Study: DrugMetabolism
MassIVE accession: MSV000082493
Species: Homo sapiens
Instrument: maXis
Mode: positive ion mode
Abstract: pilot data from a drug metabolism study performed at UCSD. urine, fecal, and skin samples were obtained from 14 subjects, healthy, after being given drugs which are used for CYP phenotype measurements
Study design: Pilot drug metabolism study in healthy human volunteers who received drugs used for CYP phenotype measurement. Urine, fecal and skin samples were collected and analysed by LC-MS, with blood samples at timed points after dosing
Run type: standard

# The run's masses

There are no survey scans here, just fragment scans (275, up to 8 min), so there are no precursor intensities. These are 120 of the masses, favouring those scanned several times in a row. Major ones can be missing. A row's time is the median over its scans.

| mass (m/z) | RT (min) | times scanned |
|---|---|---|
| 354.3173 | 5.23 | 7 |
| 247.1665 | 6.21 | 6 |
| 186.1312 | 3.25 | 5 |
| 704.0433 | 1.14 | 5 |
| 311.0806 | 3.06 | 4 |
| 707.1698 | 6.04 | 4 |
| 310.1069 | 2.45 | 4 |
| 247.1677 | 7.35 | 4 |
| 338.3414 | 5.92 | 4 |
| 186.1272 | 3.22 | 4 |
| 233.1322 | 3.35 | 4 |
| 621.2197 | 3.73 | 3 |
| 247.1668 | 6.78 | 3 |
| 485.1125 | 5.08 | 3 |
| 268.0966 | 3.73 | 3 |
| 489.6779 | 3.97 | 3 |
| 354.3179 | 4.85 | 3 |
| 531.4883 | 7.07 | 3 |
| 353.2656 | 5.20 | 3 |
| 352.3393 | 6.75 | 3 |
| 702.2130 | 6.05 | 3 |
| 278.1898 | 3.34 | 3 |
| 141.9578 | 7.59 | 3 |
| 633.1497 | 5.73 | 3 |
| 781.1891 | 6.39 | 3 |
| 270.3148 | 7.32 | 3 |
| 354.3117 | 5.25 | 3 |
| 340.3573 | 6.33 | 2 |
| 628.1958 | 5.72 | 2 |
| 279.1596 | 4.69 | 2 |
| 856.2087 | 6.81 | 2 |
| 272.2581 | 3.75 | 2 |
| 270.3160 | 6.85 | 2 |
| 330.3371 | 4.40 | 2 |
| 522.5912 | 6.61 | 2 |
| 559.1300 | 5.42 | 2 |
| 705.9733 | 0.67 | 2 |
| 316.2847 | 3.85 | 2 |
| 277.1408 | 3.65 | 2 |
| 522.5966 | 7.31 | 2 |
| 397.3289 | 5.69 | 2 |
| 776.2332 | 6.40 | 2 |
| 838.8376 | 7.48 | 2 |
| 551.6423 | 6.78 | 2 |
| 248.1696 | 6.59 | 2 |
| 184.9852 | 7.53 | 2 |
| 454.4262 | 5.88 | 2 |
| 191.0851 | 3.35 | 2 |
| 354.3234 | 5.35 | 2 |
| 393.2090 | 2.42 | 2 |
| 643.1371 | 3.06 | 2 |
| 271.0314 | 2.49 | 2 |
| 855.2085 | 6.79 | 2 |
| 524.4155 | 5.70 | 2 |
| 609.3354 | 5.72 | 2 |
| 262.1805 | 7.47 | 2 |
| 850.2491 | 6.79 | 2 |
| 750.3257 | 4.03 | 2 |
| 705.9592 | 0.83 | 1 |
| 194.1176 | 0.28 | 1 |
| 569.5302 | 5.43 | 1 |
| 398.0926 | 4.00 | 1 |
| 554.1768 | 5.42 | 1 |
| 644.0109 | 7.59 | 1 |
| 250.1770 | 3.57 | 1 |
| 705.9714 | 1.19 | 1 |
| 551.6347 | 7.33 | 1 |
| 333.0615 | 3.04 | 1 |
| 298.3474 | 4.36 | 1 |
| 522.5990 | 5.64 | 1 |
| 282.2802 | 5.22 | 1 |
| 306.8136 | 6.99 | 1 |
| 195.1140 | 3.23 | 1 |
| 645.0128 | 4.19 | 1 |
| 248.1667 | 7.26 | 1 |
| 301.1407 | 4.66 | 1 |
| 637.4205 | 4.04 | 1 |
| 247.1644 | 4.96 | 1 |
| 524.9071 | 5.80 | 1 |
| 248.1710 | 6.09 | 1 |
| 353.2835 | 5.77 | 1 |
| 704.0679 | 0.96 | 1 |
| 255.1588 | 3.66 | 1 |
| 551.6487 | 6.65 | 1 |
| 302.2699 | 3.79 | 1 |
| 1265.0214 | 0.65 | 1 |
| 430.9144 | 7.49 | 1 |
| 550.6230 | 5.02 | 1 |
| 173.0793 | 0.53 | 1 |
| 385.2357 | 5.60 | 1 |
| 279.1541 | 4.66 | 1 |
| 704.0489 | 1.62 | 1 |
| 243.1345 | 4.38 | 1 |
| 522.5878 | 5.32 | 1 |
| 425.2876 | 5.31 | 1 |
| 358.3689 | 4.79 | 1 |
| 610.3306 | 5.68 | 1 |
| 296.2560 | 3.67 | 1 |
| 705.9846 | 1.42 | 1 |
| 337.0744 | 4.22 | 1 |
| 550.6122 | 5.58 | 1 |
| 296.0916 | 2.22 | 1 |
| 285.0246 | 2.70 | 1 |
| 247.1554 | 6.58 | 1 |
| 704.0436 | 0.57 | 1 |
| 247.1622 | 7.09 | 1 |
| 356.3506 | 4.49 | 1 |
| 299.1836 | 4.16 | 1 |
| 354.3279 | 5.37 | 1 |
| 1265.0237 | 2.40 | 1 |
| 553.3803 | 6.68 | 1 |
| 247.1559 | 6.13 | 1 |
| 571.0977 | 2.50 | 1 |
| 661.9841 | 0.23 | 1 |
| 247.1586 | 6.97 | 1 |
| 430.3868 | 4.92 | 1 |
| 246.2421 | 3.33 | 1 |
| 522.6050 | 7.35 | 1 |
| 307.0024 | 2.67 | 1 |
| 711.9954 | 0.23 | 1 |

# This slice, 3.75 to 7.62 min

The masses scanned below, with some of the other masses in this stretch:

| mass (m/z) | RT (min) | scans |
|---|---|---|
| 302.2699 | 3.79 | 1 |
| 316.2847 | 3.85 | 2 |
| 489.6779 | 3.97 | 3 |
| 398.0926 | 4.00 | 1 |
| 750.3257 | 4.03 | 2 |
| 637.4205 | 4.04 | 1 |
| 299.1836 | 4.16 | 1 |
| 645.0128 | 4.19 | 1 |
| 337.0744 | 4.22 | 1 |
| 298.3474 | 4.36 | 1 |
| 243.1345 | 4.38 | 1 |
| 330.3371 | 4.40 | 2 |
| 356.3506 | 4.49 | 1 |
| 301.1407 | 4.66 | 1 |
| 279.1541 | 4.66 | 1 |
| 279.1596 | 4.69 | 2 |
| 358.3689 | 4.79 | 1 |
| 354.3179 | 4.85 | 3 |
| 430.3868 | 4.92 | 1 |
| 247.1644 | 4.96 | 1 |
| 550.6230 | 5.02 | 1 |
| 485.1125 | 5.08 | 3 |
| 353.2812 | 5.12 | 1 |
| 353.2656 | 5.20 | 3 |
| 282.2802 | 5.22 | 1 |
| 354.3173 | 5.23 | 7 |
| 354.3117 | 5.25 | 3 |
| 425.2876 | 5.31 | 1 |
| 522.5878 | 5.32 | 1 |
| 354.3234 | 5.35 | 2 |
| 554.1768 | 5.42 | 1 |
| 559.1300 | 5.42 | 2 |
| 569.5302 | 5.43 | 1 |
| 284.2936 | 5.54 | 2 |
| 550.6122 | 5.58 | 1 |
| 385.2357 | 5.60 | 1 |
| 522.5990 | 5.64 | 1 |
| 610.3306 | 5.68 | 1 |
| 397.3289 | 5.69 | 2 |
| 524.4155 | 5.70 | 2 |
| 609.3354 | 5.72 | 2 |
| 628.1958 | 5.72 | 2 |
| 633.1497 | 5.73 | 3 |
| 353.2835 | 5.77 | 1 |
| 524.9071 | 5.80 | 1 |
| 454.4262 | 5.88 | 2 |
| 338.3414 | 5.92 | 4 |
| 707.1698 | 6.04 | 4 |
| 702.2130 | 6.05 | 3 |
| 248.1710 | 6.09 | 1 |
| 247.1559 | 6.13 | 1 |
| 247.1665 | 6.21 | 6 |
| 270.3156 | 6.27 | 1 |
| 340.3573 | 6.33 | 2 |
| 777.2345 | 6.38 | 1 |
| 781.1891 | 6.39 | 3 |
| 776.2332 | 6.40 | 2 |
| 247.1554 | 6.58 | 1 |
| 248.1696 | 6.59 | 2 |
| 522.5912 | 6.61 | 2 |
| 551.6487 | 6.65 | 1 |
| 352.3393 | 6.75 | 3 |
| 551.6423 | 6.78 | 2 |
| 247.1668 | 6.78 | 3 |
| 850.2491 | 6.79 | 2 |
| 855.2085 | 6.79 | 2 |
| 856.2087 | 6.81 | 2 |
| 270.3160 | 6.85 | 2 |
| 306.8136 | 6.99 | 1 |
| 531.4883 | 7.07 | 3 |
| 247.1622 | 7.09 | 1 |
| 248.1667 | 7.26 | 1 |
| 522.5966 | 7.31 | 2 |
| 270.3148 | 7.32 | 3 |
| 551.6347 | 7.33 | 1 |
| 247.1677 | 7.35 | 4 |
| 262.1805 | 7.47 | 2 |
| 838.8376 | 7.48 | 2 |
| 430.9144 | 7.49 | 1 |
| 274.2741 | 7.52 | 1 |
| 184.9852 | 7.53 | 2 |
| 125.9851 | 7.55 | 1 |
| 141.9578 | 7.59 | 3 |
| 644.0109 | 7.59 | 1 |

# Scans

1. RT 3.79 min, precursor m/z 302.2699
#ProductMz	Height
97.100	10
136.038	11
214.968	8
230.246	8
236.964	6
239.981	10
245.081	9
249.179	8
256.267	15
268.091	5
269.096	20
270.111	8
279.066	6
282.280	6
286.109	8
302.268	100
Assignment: Best ion formula, uncertain: C17H36NO3+. A better scan would help confirm this.

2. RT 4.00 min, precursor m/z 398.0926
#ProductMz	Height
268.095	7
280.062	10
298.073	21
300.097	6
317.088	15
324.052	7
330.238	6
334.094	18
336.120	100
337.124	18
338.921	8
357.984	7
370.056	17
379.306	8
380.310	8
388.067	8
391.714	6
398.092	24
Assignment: Tentative formulas, best first: C17H20NO8S+, score 0.09.

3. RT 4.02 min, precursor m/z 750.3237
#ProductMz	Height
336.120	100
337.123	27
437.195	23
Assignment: Tentative formulas, best first: C44H48NO10+, score 0.09.

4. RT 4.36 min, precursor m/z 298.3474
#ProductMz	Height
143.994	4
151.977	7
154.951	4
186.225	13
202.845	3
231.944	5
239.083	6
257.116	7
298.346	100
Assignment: Best ion formula, uncertain: C20H44N+. A better scan would help confirm this.

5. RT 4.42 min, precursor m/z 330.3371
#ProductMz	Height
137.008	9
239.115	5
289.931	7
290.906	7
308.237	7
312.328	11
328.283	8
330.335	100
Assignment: Best ion formula, uncertain: C20H44NO2+.

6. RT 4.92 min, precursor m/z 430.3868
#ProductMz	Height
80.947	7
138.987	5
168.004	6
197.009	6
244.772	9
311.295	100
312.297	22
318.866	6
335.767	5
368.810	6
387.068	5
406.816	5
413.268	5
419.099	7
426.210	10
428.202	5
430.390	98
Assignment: Best ion formula, uncertain: C25H52NO4+. A better scan would help confirm this.
Peak formulas, by exact mass:
430.390: precursor
311.295: C20H39O2+

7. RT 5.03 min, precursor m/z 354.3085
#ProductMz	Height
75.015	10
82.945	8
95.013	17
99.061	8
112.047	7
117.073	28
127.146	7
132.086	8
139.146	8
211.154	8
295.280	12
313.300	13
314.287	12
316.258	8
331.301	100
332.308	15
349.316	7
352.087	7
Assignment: Small ions: 139.146 C10H19+, 95.013 C5H3O2+.

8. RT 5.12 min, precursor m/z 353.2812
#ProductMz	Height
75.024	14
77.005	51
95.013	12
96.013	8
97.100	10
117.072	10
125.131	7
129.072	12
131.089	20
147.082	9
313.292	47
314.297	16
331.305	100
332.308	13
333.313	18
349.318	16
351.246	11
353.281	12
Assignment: Small ions: 125.131 C9H17+, 97.100 C7H13+.

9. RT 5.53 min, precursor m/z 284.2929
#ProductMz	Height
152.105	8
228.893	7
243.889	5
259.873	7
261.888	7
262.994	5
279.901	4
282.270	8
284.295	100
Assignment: Best ion formula, uncertain: C18H38NO+. A better scan would help confirm this.

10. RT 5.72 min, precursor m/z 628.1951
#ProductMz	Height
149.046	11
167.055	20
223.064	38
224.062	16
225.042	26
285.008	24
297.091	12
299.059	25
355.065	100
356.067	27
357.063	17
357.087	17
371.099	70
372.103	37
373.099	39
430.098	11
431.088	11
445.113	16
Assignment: Likely siloxane background ion. A better scan would help confirm this.

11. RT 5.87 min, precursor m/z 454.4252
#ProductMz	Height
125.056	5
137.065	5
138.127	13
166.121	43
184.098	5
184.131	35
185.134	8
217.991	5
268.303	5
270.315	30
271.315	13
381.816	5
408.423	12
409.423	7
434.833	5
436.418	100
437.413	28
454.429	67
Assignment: Composition C28H56NO3+; not identified further. A better scan would help confirm this.

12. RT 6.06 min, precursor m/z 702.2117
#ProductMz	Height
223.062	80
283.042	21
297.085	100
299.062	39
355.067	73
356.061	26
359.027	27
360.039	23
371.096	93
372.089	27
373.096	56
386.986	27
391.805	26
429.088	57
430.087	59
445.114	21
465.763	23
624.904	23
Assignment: Likely siloxane background ion. A better scan would help confirm this.

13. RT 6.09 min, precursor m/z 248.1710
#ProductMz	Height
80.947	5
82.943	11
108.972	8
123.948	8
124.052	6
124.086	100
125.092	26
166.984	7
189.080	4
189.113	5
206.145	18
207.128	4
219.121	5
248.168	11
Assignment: Best ion formula, uncertain: C12H19N6+. The selected precursor is its M+1 isotope peak.

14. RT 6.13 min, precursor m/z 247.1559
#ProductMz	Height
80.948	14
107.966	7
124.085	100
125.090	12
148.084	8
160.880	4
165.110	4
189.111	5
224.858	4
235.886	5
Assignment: Tentative formulas, best first: C13H19N4O+, score 0.63. Top candidate: [M+H]+ of C13H18N4O. Under C13H19N4O+: fragment formulas: 189.111 C10H13N4+, 124.085 C6H10N3+.

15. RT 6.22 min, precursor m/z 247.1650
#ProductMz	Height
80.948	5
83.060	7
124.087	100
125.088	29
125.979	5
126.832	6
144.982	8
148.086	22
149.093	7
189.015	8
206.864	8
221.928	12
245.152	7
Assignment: Best ion formula, uncertain: C12H19N6+. A better scan would help confirm this.
Peak formulas, by exact mass:
148.086: C8H10N3+
124.087: C6H10N3+
83.060: C4H7N2+

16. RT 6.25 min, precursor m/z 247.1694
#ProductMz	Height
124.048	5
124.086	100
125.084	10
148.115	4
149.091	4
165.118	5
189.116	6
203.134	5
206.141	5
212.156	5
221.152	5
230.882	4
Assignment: Best ion formula, uncertain: C16H23O2+. A better scan would help confirm this.
Peak formulas, by exact mass:
221.152: C14H21O2+

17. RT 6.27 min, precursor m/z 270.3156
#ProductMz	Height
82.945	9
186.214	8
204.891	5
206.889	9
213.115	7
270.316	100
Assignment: Best ion formula, uncertain: C18H40N+.

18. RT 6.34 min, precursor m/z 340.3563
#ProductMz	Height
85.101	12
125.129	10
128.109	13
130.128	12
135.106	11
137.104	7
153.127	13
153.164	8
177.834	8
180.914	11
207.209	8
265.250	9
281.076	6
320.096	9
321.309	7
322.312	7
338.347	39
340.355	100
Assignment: Best ion formula, uncertain: C22H46NO+. A better scan would help confirm this.

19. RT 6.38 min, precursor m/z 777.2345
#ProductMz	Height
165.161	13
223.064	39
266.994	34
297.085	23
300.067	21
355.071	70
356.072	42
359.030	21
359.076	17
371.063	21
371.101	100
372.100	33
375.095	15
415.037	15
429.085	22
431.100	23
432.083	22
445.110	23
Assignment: Likely siloxane background ion. A better scan would help confirm this.

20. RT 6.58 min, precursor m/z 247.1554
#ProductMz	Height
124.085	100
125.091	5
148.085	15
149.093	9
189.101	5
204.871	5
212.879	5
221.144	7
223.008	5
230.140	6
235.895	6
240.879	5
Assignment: Tentative formulas, best first: C13H19N4O+, score 0.14.

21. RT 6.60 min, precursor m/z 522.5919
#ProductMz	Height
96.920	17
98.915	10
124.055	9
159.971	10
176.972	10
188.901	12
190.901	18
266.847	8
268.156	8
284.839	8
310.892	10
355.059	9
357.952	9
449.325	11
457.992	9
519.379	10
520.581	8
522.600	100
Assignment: Best ion formula, uncertain: C36H76N+. A better scan would help confirm this.

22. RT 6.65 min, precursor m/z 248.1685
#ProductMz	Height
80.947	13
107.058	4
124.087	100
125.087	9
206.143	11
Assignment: Best ion formula, uncertain: C12H19N6+. The selected precursor is its M+1 isotope peak.

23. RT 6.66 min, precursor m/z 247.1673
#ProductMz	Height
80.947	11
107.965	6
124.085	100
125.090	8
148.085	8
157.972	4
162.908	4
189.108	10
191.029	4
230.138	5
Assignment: Best ion formula, uncertain: C12H19N6+. A better scan would help confirm this.
Peak formulas, by exact mass:
230.138: C12H16N5+
124.085: C6H10N3+

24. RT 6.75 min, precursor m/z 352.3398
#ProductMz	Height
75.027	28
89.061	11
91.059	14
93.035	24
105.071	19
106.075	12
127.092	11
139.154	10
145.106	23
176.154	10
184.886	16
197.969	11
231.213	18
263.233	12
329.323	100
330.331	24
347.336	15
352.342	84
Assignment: No annotation.

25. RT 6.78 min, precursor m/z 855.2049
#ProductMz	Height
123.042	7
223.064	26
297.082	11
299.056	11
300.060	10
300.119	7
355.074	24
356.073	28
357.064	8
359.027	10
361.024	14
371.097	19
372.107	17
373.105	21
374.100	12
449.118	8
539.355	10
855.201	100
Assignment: Best ion formula, uncertain: C42H40NaO18+. A better scan would help confirm this.
Peak formulas, by exact mass:
855.201: precursor
297.082: C10H17O10+
123.042: C5H8NaO2+

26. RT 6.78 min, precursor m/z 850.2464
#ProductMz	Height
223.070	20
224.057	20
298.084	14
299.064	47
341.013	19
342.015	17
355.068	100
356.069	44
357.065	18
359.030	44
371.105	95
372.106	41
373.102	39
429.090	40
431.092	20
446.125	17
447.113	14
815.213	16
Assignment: Likely siloxane background ion. A better scan would help confirm this.

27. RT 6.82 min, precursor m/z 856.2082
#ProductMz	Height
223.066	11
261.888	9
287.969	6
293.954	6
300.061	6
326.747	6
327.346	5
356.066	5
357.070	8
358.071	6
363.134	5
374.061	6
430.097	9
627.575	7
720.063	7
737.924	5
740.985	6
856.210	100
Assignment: Best ion formula, uncertain: C42H40NaO18+. The selected precursor is its M+1 isotope peak.

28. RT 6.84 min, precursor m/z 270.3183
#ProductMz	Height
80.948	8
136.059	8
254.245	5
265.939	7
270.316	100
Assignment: Composition C18H40N+; not identified further. A better scan would help confirm this.

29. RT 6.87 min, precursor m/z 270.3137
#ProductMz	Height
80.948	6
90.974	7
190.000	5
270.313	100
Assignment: Best ion formula, uncertain: C18H40N+.

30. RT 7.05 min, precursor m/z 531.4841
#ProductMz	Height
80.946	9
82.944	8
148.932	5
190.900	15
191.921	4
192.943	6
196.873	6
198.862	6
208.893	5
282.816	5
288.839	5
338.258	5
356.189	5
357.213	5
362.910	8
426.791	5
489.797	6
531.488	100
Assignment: Composition C32H64N2NaO2+; not identified further. This ion alone may not settle the call.

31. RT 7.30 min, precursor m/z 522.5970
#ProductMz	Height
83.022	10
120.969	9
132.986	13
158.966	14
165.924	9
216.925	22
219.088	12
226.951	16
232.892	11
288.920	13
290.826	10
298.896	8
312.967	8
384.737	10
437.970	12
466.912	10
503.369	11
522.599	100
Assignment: Best ion formula, uncertain: C36H76N+. Some main peaks are unassigned, so the spectrum may be mixed.

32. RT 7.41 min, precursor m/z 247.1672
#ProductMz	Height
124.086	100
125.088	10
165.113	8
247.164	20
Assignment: Best ion formula, uncertain: C12H19N6+.
Peak formulas, by exact mass:
247.164: precursor
165.113: C8H13N4+
124.086: C6H10N3+

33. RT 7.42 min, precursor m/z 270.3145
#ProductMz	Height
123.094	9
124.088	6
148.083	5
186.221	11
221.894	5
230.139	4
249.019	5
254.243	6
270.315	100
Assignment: Best ion formula, uncertain: C18H40N+.

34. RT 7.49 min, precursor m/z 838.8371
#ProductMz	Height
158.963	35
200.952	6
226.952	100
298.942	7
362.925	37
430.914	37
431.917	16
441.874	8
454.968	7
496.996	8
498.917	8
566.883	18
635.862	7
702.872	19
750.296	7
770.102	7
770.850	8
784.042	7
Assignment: Likely salt cluster ion. A better scan would help confirm this.

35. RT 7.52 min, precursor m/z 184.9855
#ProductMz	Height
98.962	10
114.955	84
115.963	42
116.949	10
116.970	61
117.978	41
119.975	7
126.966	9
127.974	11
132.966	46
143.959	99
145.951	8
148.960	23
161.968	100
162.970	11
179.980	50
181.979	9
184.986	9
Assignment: Likely inorganic or metal-containing ion.

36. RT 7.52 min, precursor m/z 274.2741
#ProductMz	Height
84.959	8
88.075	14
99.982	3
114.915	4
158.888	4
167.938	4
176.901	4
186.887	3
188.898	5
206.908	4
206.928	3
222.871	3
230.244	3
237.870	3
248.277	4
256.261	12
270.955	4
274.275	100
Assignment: Composition C16H36NO2+; not identified further.

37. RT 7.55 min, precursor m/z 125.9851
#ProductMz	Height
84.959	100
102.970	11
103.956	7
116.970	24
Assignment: Likely inorganic or metal-containing ion.

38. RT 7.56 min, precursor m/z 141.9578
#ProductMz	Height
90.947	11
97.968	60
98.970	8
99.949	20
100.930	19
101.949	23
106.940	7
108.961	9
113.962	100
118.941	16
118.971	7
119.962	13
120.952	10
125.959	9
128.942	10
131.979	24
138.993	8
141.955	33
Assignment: Likely inorganic or metal-containing ion. A better scan would help confirm this.

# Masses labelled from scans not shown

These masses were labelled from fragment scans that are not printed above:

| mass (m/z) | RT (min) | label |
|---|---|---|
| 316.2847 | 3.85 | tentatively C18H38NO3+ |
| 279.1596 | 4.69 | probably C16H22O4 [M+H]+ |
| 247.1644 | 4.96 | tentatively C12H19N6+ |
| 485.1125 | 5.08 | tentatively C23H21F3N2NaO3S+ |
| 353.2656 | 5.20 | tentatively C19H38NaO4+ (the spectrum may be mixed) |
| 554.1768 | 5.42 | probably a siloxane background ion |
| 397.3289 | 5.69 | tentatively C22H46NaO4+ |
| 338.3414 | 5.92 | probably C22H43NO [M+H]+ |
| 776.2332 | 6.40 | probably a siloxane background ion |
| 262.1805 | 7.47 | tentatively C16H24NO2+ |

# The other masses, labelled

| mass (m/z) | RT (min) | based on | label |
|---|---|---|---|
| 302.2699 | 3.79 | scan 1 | tentatively C17H36NO3+ |
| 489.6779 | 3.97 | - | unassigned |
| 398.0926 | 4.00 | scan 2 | unassigned |
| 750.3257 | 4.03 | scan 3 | unassigned |
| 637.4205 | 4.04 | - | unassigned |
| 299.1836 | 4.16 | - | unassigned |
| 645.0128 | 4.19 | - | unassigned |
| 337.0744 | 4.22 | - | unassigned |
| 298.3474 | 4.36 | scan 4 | tentatively C20H44N+ |
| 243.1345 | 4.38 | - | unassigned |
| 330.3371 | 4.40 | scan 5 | tentatively C20H44NO2+ |
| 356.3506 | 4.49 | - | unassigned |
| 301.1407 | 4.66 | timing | probably [M+Na]+ of the molecule that gives 279.1596 (C16H22O4) |
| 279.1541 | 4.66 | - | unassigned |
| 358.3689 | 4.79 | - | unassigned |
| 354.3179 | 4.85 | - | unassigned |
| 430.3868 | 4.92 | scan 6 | tentatively C25H52NO4+ |
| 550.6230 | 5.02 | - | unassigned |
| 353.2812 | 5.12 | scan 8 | unassigned |
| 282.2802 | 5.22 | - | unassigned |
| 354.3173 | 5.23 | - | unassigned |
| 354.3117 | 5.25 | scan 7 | unassigned |
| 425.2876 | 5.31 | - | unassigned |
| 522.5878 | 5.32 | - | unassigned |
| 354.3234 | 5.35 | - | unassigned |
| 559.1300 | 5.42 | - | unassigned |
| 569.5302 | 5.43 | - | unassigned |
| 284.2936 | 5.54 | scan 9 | tentatively C18H38NO+ |
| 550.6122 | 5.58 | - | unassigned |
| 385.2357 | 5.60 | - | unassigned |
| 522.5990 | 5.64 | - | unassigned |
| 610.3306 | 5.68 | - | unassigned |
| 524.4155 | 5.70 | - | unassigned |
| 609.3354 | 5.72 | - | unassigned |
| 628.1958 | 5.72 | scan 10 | probably a siloxane background ion |
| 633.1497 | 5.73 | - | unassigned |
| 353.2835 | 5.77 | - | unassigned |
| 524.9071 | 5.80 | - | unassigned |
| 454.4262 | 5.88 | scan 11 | probably C28H56NO3+ |
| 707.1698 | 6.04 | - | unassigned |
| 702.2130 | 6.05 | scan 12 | probably a siloxane background ion |
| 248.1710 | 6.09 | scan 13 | perhaps an isotope peak of C12H19N6+ |
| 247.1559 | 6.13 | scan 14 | unassigned |
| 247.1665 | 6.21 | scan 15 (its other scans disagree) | tentatively C12H19N6+ |
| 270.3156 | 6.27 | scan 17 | tentatively C18H40N+ |
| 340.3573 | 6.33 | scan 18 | tentatively C22H46NO+ |
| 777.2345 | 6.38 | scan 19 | probably a siloxane background ion |
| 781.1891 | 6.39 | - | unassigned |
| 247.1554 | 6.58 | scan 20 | unassigned |
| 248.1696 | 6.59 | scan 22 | perhaps an isotope peak of C12H19N6+ |
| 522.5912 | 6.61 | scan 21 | tentatively C36H76N+ |
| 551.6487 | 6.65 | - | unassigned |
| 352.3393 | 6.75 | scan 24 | unassigned |
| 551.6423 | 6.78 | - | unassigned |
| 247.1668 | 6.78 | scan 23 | tentatively C12H19N6+ |
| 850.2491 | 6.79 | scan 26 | probably a siloxane background ion |
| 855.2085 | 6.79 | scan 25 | tentatively C42H40NaO18+ |
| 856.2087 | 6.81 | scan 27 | perhaps an isotope peak of C42H40NaO18+ |
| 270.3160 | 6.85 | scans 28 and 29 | probably C18H40N+ |
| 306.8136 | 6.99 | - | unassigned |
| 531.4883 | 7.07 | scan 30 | probably C32H64N2NaO2+ |
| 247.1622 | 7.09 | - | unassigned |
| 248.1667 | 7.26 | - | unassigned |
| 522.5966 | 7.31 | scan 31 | tentatively C36H76N+ (the spectrum may be mixed) |
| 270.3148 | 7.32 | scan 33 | tentatively C18H40N+ |
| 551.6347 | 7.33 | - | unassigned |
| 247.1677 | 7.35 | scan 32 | tentatively C12H19N6+ |
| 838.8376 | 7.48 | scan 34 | probably a salt cluster ion |
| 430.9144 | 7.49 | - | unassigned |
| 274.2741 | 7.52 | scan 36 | probably C16H36NO2+ |
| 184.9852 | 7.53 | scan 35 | probably an inorganic or metal-containing ion |
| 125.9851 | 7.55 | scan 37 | probably an inorganic or metal-containing ion |
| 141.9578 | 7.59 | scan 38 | probably an inorganic or metal-containing ion |
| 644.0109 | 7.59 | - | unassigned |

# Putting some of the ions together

- At 4.69 min, 2 masses probably come from one molecule, C16H22O4: 279.1596 [M+H]+ and 301.1407 [M+Na]+.